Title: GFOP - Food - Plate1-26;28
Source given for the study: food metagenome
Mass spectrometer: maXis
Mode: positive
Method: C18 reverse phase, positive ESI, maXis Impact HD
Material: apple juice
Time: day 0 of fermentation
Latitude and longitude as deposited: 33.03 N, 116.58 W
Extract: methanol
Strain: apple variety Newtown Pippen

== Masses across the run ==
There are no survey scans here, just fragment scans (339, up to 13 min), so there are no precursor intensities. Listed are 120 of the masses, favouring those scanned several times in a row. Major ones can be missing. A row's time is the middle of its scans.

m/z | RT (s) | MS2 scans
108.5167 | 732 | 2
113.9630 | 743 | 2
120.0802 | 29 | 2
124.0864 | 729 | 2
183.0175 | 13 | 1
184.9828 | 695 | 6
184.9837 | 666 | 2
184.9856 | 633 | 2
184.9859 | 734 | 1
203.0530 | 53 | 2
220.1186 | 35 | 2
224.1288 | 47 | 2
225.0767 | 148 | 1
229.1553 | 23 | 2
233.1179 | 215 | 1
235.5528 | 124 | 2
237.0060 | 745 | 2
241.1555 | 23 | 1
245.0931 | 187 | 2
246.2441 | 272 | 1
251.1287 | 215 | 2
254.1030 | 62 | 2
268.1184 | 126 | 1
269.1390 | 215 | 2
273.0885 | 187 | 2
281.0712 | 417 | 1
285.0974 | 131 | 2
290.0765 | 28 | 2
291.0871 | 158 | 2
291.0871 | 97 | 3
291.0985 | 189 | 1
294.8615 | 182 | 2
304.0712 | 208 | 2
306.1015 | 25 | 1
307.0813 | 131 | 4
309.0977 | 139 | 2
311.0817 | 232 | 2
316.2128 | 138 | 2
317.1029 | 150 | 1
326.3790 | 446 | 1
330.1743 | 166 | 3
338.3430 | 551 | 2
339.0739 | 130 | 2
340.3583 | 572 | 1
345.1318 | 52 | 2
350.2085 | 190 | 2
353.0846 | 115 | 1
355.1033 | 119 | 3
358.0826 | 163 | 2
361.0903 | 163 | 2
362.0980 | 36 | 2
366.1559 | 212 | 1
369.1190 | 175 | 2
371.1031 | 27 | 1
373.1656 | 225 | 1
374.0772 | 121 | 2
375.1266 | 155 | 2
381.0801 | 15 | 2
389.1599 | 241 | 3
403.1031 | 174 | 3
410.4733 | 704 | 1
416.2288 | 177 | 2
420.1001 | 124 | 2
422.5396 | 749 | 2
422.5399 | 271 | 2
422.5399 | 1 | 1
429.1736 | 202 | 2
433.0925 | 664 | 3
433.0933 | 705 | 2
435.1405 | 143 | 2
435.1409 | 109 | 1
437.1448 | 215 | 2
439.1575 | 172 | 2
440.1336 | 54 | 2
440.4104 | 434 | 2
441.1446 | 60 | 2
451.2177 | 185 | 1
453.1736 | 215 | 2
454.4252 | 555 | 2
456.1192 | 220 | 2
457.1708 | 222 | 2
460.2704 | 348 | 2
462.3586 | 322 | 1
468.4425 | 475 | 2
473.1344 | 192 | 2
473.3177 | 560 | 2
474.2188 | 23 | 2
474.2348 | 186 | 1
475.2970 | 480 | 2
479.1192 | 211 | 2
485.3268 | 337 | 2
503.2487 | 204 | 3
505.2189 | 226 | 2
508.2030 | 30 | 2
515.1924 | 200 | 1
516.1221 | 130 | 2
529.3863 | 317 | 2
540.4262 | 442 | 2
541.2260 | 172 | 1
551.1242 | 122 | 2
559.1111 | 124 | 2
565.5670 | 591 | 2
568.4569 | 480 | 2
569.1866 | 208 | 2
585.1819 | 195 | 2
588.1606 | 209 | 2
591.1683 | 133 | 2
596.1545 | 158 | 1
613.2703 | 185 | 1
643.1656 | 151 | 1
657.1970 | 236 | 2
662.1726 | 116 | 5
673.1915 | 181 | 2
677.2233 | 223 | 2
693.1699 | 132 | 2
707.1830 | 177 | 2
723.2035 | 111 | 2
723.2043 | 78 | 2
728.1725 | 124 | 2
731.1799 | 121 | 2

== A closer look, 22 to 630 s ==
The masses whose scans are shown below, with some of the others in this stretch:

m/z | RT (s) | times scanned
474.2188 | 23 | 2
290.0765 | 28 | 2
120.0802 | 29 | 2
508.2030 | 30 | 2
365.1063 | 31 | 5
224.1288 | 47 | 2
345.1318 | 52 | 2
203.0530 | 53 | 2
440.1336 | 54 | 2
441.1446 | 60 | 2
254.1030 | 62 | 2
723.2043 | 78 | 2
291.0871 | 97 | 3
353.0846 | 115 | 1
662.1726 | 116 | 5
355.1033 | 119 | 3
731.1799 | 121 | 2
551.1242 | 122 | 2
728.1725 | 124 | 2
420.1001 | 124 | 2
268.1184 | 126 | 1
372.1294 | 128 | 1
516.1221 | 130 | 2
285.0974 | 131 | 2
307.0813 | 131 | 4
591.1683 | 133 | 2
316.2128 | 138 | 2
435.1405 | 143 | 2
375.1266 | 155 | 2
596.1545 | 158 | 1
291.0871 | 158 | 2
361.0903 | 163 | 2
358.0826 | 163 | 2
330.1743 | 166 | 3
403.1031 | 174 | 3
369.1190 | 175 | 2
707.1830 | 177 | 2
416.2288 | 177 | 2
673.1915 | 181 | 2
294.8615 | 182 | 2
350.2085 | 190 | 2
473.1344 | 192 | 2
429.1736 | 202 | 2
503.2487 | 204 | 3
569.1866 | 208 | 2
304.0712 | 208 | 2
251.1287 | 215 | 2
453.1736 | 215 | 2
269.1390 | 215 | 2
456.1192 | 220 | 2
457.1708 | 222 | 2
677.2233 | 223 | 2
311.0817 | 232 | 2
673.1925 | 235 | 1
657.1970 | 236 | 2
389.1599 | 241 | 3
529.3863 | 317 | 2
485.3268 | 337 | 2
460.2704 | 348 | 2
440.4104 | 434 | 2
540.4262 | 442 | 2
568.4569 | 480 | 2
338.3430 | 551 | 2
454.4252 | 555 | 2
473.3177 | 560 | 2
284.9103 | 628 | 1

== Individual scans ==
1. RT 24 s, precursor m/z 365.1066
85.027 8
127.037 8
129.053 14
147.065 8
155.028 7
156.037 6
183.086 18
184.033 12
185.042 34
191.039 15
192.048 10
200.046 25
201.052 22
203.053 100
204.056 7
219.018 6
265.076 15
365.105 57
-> Ion formula C12H22NaO11+; adduct and structure open. (p = 0.97).
Peak assignments:
85.027 = C2H6NaO2+
147.065 = C6H11O4+
183.086 = C6H15O6+
185.042 = C6H10NaO5+
200.046 = C12H8O3+•
203.053 = C6H12NaO6+
365.105 = C12H22NaO11+ (precursor)

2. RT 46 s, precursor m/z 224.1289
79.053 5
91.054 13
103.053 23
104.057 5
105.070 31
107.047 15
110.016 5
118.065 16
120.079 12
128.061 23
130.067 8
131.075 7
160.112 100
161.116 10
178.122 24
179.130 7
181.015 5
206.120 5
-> Ion formula C12H18NO3+; adduct and structure open. (p = 1.00). Class: Carboxylic acids and derivatives.
Peak assignments:
91.054 = C7H7+
103.053 = C8H7+
105.070 = C8H9+
118.065 = C8H8N+
128.061 = C10H8+•
160.112 = C11H14N+ (loss of CH2O2 + H2O)
178.122 = C11H16NO+ (loss of CH2O2)

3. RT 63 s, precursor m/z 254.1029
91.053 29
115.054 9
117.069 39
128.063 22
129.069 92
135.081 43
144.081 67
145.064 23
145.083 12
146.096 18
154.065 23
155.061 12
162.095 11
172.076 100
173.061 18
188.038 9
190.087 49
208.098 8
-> Ion formula C12H16NO5+; adduct and structure open. May be an in-source fragment. (p = 1.00).
Peak assignments:
91.053 = C7H7+
115.054 = C9H7+
117.069 = C9H9+
128.063 = C10H8+•
129.069 = C10H9+
135.081 = C9H11O+
144.081 = C10H10N+
145.064 = C10H9O+
146.096 = C10H12N+
154.065 = C11H8N+
172.076 = C11H10NO+
190.087 = C11H12NO2+ (loss of CH2O2 + H2O)

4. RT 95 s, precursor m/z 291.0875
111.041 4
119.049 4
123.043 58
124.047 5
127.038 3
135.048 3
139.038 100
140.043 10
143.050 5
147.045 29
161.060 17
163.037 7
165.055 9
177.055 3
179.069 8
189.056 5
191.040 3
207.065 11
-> Ion formula probably C15H15O6+. Another ion of the same compound would help confirm this. (p = 0.56).
Peak assignments:
139.038 = C7H7O3+
161.060 = C10H9O2+
165.055 = C9H9O3+
179.069 = C10H11O3+
207.065 = C11H11O4+ (loss of C4H4O2)

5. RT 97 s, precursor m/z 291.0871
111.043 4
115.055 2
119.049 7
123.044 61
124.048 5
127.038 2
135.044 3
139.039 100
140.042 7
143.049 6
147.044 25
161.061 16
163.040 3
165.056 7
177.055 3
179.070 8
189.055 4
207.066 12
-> C15H14O6, seen as [M+H]+. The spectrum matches epicatechin, Oc1cc(O)c2c(c1)OC(c1ccc(O)c(O)c1)C(O)C2 (MSI level 2). Could also be 3`,4,4`,5,7-Pentahydroxyflavan (Oc1cc(O)c2c(c1)OC(c1ccc(O)c(O)c1)CC2O). Class: Flavonoids.
Peak assignments:
119.049 = C8H7O+
123.044 = C7H7O2+
127.038 = C6H7O3+
135.044 = C8H7O2+
139.039 = C7H7O3+
143.049 = C10H7O+
147.044 = C9H7O2+
179.070 = C10H11O3+
189.055 = C11H9O3+

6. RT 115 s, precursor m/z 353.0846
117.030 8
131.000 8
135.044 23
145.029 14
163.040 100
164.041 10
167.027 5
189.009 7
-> Ion formula probably C14H18NaO9+. Another ion of the same compound would help confirm this. (p = 0.52).
Peak assignments:
135.044 = C8H7O2+
145.029 = C9H5O2+
163.040 = C9H7O3+

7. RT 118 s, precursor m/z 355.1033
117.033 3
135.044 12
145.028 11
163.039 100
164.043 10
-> Neutral formula C16H18O9 ([M+H]+); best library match Chlorogenic Acid, SMILES O=C(C=Cc1ccc(O)c(O)c1)OC1CC(O)(C(=O)O)CC(O)C1O. The isomer Cryptochlorogenic acid (O=C(C=Cc1ccc(O)c(O)c1)OC1C(O)CC(O)(C(=O)O)CC1O) fits about as well. Belongs to Organic oxygen compounds > Organooxygen compounds.
Peak assignments:
117.033 = C8H5O+
135.044 = C8H7O2+
145.028 = C9H5O2+
163.039 = C9H7O3+

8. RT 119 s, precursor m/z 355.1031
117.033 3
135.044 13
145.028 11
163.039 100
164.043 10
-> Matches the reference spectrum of Chlorogenic Acid. Formula C16H18O9, ion [M+H]+, structure O=C(C=Cc1ccc(O)c(O)c1)OC1CC(O)(C(=O)O)CC(O)C1O. Ambiguous: Cryptochlorogenic acid (O=C(C=Cc1ccc(O)c(O)c1)OC1C(O)CC(O)(C(=O)O)CC1O) fits too. Class: Organic oxygen compounds > Organooxygen compounds.
Peak assignments:
117.033 = C8H5O+
135.044 = C8H7O2+
145.028 = C9H5O2+
163.039 = C9H7O3+

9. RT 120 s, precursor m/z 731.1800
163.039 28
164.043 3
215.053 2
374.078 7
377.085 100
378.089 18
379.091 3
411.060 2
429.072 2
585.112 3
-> Elutes with scan 7, and together they fit one molecule, C16H18O9, as [M+H]+ there and [2M+Na]+ here. The ion is then C32H36NaO18+.
Peak assignments:
163.039 = C9H7O3+

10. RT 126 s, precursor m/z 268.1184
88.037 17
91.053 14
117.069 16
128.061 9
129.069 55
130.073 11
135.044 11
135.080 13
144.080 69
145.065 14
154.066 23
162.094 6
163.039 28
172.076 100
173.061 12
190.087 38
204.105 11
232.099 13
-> Ion C13H18NO5+, likely [M+H]+ of C13H17NO5; structure open. (p = 0.78).
Peak assignments:
91.053 = C7H7+
117.069 = C9H9+
129.069 = C10H9+
135.044 = C8H7O2+
135.080 = C9H11O+
144.080 = C10H10N+
145.065 = C10H9O+
154.066 = C11H8N+
163.039 = C9H7O3+
172.076 = C11H10NO+
190.087 = C11H12NO2+ (loss of C2H6O3)

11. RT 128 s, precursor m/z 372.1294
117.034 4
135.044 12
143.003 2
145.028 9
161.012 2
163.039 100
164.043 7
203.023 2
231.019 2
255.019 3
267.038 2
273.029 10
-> Tentatively Chlorogenic Acid, O=C(C=Cc1ccc(O)c(O)c1)OC1CC(O)(C(=O)O)CC(O)C1O (C16H18O9, [M+NH4]+). Another ion of the same compound would help confirm this. (p = 0.66).
Peak assignments:
135.044 = C8H7O2+
145.028 = C9H5O2+
163.039 = C9H7O3+

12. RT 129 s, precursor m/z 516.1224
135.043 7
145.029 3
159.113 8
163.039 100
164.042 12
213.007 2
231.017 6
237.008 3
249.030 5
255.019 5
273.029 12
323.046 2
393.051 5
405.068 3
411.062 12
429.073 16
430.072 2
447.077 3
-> C16H24F2N5O10S+ fits the precursor's mass; [M+H]+ of C16H23F2N5O10S. Structure not assigned.
Peak assignments:
135.043 = C8H7O2+
159.113 = C7H15N2O2+
429.073 = C12H18FN4O10S+ (loss of C4H6FN)

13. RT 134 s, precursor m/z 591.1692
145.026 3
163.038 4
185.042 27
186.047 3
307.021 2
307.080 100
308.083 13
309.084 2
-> Ion formula C26H32NaO14+; adduct and structure open. (p = 0.96).
Peak assignments:
163.038 = C9H7O3+
185.042 = C6H10NaO5+
307.080 = C15H15O7+

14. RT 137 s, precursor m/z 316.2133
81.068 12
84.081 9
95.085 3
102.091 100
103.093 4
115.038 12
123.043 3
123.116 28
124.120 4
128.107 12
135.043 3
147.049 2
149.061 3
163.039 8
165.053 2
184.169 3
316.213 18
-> Ion C16H30NO5+, likely [M+H]+ of C16H29NO5; structure open. (p = 0.90). Class: Fatty Acyls.
Possible structures for C16H29NO5 [M+H]+ (probability):
0.11 COC(=O)CCC(=O)OCCN1C(C)(C)CC(O)CC1(C)C
0.03 CC1(C)CC(OC(=O)CCCC(=O)O)CC(C)(C)N1CCO (in silico)
0.03 COC(=O)CCC(=O)OC1CC(C)(C)N(CCO)C(C)(C)C1 (in silico)
0.83 something else
Peak assignments:
84.081 = C5H10N+
102.091 = C5H12NO+
123.116 = C9H15+
128.107 = C7H14NO+
163.039 = C9H7O3+
316.213 = C16H30NO5+ (precursor)

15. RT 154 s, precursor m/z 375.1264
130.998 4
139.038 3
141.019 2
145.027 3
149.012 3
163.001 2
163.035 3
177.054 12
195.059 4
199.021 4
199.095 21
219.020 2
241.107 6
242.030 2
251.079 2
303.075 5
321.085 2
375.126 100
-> Ion C14H24NaO10+, likely [M+Na]+ of C14H24O10; structure open. (p = 0.96).
Peak assignments:
130.998 = C4H3O5+
139.038 = C7H7O3+
145.027 = C9H5O2+
177.054 = C10H9O3+
199.021 = C6H8NaO6+
199.095 = C8H16NaO4+
241.107 = C12H17O5+
375.126 = C14H24NaO10+ (precursor)

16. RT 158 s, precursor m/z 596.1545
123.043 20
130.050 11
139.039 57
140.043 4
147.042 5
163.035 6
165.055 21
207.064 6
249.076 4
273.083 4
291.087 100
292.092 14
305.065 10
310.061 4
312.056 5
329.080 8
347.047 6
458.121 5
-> Ion C25H30N3O12S+, likely [M+H]+ of C25H29N3O12S; structure open. This scan alone may not settle the call. (p = 0.81).
Possible structures for C25H29N3O12S [M+H]+ (probability):
0.07 NC(CCC(=O)NC(CSc1cc(C2Oc3cc(O)cc(O)c3CC2O)cc(O)c1O)C(=O)NCC(=O)O)C(=O)O (in silico)
0.06 NC(CCC(=O)NC(CSc1c(C2Oc3cc(O)cc(O)c3CC2O)ccc(O)c1O)C(=O)NCC(=O)O)C(=O)O (in silico)
0.87 something else
Peak assignments:
123.043 = C5H5N3O+•
130.050 = C5H8NO3+
139.039 = C7H7O3+
163.035 = C4H7N2O5+
165.055 = C9H9O3+
207.064 = C11H11O4+
329.080 = C13H17N2O6S+

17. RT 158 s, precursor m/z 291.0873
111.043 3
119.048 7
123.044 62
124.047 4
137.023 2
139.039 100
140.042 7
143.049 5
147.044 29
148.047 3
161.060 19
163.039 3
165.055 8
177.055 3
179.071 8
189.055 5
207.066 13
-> C15H14O6, seen as [M+H]+. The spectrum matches epicatechin, Oc1cc(O)c2c(c1)OC(c1ccc(O)c(O)c1)C(O)C2 (MSI level 2). The isomer 3`,4,4`,5,7-Pentahydroxyflavan (Oc1cc(O)c2c(c1)OC(c1ccc(O)c(O)c1)CC2O) fits about as well. Belongs to Phenylpropanoids and polyketides > Flavonoids.
Peak assignments:
111.043 = C6H7O2+
119.048 = C8H7O+
123.044 = C7H7O2+
137.023 = C7H5O3+
139.039 = C7H7O3+
143.049 = C10H7O+
147.044 = C9H7O2+
161.060 = C10H9O2+
163.039 = C9H7O3+
165.055 = C9H9O3+
179.071 = C10H11O3+
189.055 = C11H9O3+
207.066 = C11H11O4+ (loss of C4H4O2)

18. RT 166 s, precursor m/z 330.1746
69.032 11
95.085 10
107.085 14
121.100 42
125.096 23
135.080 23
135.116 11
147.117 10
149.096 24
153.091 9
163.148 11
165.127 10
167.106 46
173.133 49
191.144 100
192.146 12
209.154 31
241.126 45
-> Ion formula C16H28NO4S+; adduct and structure open. (p = 1.00).
Peak assignments:
95.085 = C7H11+
107.085 = C8H11+
121.100 = C9H13+
125.096 = C8H13O+
135.080 = C9H11O+
135.116 = C10H15+
147.117 = C11H15+
149.096 = C10H13O+
153.091 = C9H13O2+
163.148 = C12H19+
165.127 = C11H17O+
167.106 = C10H15O2+
173.133 = C13H17+
191.144 = C13H19O+
241.126 = C13H21O2S+ (loss of C3H7NO2)

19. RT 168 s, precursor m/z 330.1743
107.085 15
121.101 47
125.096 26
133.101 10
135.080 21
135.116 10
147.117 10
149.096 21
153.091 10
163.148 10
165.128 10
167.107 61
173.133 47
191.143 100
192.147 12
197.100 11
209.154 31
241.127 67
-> Ion formula C16H28NO4S+; adduct and structure open. (p = 1.00).
Peak assignments:
107.085 = C8H11+
121.101 = C9H13+
125.096 = C8H13O+
133.101 = C10H13+
135.080 = C9H11O+
135.116 = C10H15+
147.117 = C11H15+
149.096 = C10H13O+
153.091 = C9H13O2+
163.148 = C12H19+
165.128 = C11H17O+
167.107 = C10H15O2+
173.133 = C13H17+
191.143 = C13H19O+
197.100 = C11H17OS+

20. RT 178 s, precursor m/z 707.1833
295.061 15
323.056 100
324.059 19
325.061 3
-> Level 4: C24H38N2O20S | [M+H]+.
Peak assignments:
295.061 = C5H15N2O12+
323.056 = C6H15N2O13+

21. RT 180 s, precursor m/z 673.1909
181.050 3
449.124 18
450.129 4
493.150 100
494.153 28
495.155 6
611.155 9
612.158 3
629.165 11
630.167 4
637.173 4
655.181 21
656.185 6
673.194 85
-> C36H24F3N8O3+ fits the precursor's mass; [M+H]+ of C36H23F3N8O3. Structure not assigned.
Peak assignments:
611.155 = C34H18F3N8O+ (loss of C2H6O2)
629.165 = C34H20F3N8O2+ (loss of C2H4O)
655.181 = C36H22F3N8O2+ (loss of H2O)
673.194 = C36H24F3N8O3+ (precursor)

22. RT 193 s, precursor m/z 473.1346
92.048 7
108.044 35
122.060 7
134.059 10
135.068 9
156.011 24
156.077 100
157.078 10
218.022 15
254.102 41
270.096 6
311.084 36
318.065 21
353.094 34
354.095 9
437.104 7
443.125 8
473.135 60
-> Ion C18H25N4O9S+, likely [M+H]+ of C18H24N4O9S; structure open. (p = 0.98). Class: Benzene and substituted derivatives.
Possible structures for C18H24N4O9S [M+H]+ (probability):
0.18 COc1cc(NS(=O)(=O)c2ccc(NC3OC(CO)C(O)C(O)C3O)cc2)nc(OC)n1 (in silico)
0.82 something else
Peak assignments:
108.044 = C6H6NO+
122.060 = C7H8NO+
134.059 = C8H8NO+
156.011 = C6H6NO2S+
156.077 = C6H10N3O2+
254.102 = C12H16NO5+
270.096 = C12H16NO6+
318.065 = C12H16NO7S+
473.135 = C18H25N4O9S+ (precursor)

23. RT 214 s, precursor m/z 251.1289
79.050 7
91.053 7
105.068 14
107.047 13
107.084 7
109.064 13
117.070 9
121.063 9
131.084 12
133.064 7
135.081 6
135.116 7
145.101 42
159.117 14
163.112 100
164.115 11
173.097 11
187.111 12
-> Ion C14H19O4+, likely [M+H]+ of C14H18O4; structure open. (p = 0.74).
Peak assignments:
91.053 = C7H7+
109.064 = C7H9O+
117.070 = C9H9+
133.064 = C9H9O+
135.081 = C9H11O+
135.116 = C10H15+
145.101 = C11H13+
159.117 = C12H15+ (loss of C2H4O4)
163.112 = C11H15O+ (loss of C3H4O3)
187.111 = C13H15O+ (loss of CH2O2 + H2O)

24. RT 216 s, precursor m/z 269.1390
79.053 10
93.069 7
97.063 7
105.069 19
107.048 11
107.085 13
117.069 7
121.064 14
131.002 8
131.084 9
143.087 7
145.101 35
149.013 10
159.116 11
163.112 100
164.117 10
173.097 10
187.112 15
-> Ion C14H21O5+, likely [M+H]+ of C14H20O5; structure open. (p = 0.96).
Peak assignments:
79.053 = C6H7+
93.069 = C7H9+
105.069 = C8H9+
107.048 = C7H7O+
107.085 = C8H11+
121.064 = C8H9O+
145.101 = C11H13+
159.116 = C12H15+
163.112 = C11H15O+
173.097 = C12H13O+
187.112 = C13H15O+

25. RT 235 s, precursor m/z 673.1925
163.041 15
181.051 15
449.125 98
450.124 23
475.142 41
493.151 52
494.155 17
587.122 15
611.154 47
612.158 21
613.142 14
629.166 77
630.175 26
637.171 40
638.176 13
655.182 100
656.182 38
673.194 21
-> Mass differences fit 2 H2O to 637.171. Candidate ion formulas, none certain: C37H29N4O9+, score 0.16. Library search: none.

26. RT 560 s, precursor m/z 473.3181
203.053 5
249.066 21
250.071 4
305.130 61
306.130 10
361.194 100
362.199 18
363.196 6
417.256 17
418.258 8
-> Ion C29H46O3P+, likely [M+H]+ of C29H45O3P; structure open. (p = 0.94). Class: Benzene and substituted derivatives.
Possible structures for C29H45O3P [M+H]+ (probability):
0.25 CC(C)(C)c1ccc(OP(C)(=O)Oc2ccc(C(C)(C)C)cc2C(C)(C)C)c(C(C)(C)C)c1
0.14 bis(2,4-ditert-butylphenyl) methyl phosphite, COP(Oc1ccc(C(C)(C)C)cc1C(C)(C)C)Oc1ccc(C(C)(C)C)cc1C(C)(C)C
0.11 Cc1cc(C(C)(C)C)c(OP(O)Oc2ccc(C(C)(C)C)cc2C(C)(C)C)c(C(C)(C)C)c1
0.50 something else
Peak assignments:
305.130 = C17H22O3P+
361.194 = C21H30O3P+
417.256 = C25H38O3P+ (loss of C4H8)

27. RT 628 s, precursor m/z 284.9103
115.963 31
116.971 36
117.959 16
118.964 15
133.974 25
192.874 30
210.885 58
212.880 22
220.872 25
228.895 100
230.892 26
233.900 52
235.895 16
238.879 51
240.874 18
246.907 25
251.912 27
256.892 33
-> Likely inorganic or metal-containing ion. (p = 0.80)

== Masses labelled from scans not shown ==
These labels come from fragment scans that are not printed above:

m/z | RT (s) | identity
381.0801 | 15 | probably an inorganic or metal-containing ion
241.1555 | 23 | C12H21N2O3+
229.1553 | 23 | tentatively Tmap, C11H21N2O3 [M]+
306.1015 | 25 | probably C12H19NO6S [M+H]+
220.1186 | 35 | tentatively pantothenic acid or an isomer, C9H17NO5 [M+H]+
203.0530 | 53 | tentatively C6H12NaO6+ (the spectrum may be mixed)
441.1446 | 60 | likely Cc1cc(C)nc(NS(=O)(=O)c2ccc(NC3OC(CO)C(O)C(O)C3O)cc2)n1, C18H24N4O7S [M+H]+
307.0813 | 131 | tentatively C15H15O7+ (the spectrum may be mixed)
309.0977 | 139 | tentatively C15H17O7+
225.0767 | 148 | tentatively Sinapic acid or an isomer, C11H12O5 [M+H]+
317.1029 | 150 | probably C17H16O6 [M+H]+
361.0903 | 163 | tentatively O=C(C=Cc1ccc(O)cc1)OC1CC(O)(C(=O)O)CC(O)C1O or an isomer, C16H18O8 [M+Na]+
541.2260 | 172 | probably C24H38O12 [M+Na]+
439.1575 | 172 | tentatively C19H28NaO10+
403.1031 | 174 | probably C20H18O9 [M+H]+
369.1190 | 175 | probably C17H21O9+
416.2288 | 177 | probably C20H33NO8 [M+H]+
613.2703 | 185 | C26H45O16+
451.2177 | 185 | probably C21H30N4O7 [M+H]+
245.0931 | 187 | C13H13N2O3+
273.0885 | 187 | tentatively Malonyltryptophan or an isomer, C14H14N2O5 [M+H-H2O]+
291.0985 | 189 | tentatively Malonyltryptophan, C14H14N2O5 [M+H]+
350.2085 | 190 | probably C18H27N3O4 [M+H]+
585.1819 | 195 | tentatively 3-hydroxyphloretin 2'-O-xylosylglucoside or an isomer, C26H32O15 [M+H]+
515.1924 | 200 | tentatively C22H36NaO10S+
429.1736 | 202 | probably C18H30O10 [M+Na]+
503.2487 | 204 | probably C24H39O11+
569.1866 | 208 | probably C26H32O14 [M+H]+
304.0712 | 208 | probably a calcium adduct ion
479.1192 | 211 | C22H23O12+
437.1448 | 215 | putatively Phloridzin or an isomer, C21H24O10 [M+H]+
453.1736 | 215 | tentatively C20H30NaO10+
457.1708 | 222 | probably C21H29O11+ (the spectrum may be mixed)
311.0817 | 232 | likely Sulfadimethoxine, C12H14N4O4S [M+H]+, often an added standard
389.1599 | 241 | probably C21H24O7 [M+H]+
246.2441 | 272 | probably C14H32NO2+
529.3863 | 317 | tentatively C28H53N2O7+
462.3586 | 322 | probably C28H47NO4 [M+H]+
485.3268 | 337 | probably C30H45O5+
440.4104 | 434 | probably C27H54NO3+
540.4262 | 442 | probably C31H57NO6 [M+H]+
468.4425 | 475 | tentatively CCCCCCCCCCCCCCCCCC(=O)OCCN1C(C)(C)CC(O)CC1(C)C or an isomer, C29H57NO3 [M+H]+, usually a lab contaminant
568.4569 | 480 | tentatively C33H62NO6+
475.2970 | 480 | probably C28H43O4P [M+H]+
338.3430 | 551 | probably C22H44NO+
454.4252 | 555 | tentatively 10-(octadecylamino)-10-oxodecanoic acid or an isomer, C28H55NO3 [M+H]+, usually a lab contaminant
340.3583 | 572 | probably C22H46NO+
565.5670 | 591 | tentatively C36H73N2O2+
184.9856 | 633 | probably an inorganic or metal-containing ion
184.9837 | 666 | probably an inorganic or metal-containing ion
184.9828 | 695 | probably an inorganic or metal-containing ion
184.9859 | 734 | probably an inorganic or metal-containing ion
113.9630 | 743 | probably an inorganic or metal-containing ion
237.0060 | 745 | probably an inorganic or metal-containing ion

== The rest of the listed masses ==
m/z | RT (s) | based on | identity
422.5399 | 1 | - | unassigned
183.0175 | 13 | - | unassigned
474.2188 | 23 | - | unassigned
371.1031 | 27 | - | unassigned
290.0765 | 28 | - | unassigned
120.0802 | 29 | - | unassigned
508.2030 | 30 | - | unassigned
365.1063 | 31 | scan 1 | C12H22NaO11+
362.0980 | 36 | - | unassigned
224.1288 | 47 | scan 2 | C12H18NO3+
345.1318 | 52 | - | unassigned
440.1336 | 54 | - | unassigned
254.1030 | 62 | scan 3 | C12H16NO5+
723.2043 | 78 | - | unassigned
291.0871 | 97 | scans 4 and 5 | putatively epicatechin or an isomer, C15H14O6 [M+H]+
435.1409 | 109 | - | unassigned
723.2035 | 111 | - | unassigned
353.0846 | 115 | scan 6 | tentatively C14H18NaO9+
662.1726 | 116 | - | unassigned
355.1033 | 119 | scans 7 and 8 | putatively Chlorogenic Acid or an isomer, C16H18O9 [M+H]+
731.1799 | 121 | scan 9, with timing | probably [2M+Na]+ of the molecule that gives 355.1033 (putatively Chlorogenic Acid or an isomer)
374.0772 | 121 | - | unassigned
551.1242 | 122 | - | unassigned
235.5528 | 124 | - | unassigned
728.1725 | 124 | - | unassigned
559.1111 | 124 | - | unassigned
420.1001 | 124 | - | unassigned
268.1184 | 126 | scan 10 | probably C13H17NO5 [M+H]+
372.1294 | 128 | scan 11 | tentatively Chlorogenic Acid, C16H18O9 [M+NH4]+
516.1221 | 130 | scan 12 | probably C16H23F2N5O10S [M+H]+
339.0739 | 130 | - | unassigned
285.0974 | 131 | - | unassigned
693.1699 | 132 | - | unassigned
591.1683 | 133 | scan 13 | C26H32NaO14+
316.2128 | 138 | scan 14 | probably C16H29NO5 [M+H]+
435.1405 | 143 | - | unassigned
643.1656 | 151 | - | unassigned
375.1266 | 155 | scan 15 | probably C14H24O10 [M+Na]+
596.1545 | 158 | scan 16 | probably C25H29N3O12S [M+H]+
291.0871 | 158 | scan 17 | putatively epicatechin or an isomer, C15H14O6 [M+H]+
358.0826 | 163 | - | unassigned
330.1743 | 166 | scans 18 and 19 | C16H28NO4S+
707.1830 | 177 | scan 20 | probably C24H38N2O20S [M+H]+
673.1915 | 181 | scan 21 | probably C36H23F3N8O3 [M+H]+
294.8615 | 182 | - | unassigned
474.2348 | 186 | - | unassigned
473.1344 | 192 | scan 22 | probably C18H24N4O9S [M+H]+
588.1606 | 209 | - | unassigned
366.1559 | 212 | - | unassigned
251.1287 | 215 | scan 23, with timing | probably [M+H-H2O]+ of the molecule that gives 269.1390 (C14H20O5)
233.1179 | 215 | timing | probably [M+H-2H2O]+ of the molecule that gives 269.1390 (C14H20O5)
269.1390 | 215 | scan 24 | probably C14H20O5 [M+H]+
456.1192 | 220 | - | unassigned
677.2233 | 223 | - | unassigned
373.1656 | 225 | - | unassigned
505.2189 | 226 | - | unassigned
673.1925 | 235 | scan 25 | unassigned
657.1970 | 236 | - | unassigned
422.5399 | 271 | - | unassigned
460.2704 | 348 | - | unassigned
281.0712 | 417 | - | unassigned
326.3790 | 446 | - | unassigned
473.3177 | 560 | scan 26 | probably C29H45O3P [M+H]+
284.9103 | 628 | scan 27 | probably an inorganic or metal-containing ion
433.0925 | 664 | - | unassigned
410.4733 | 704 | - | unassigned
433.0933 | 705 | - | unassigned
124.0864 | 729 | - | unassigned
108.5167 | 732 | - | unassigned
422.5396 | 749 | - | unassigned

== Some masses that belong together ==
- At 119 s, 2 masses probably come from one molecule, putatively Chlorogenic Acid or an isomer (C16H18O9): 355.1033 [M+H]+ and 731.1799 [2M+Na]+.
- At 215 s, 3 masses probably come from one molecule, C14H20O5: 269.1390 [M+H]+, 251.1287 [M+H-H2O]+ and 233.1179 [M+H-2H2O]+.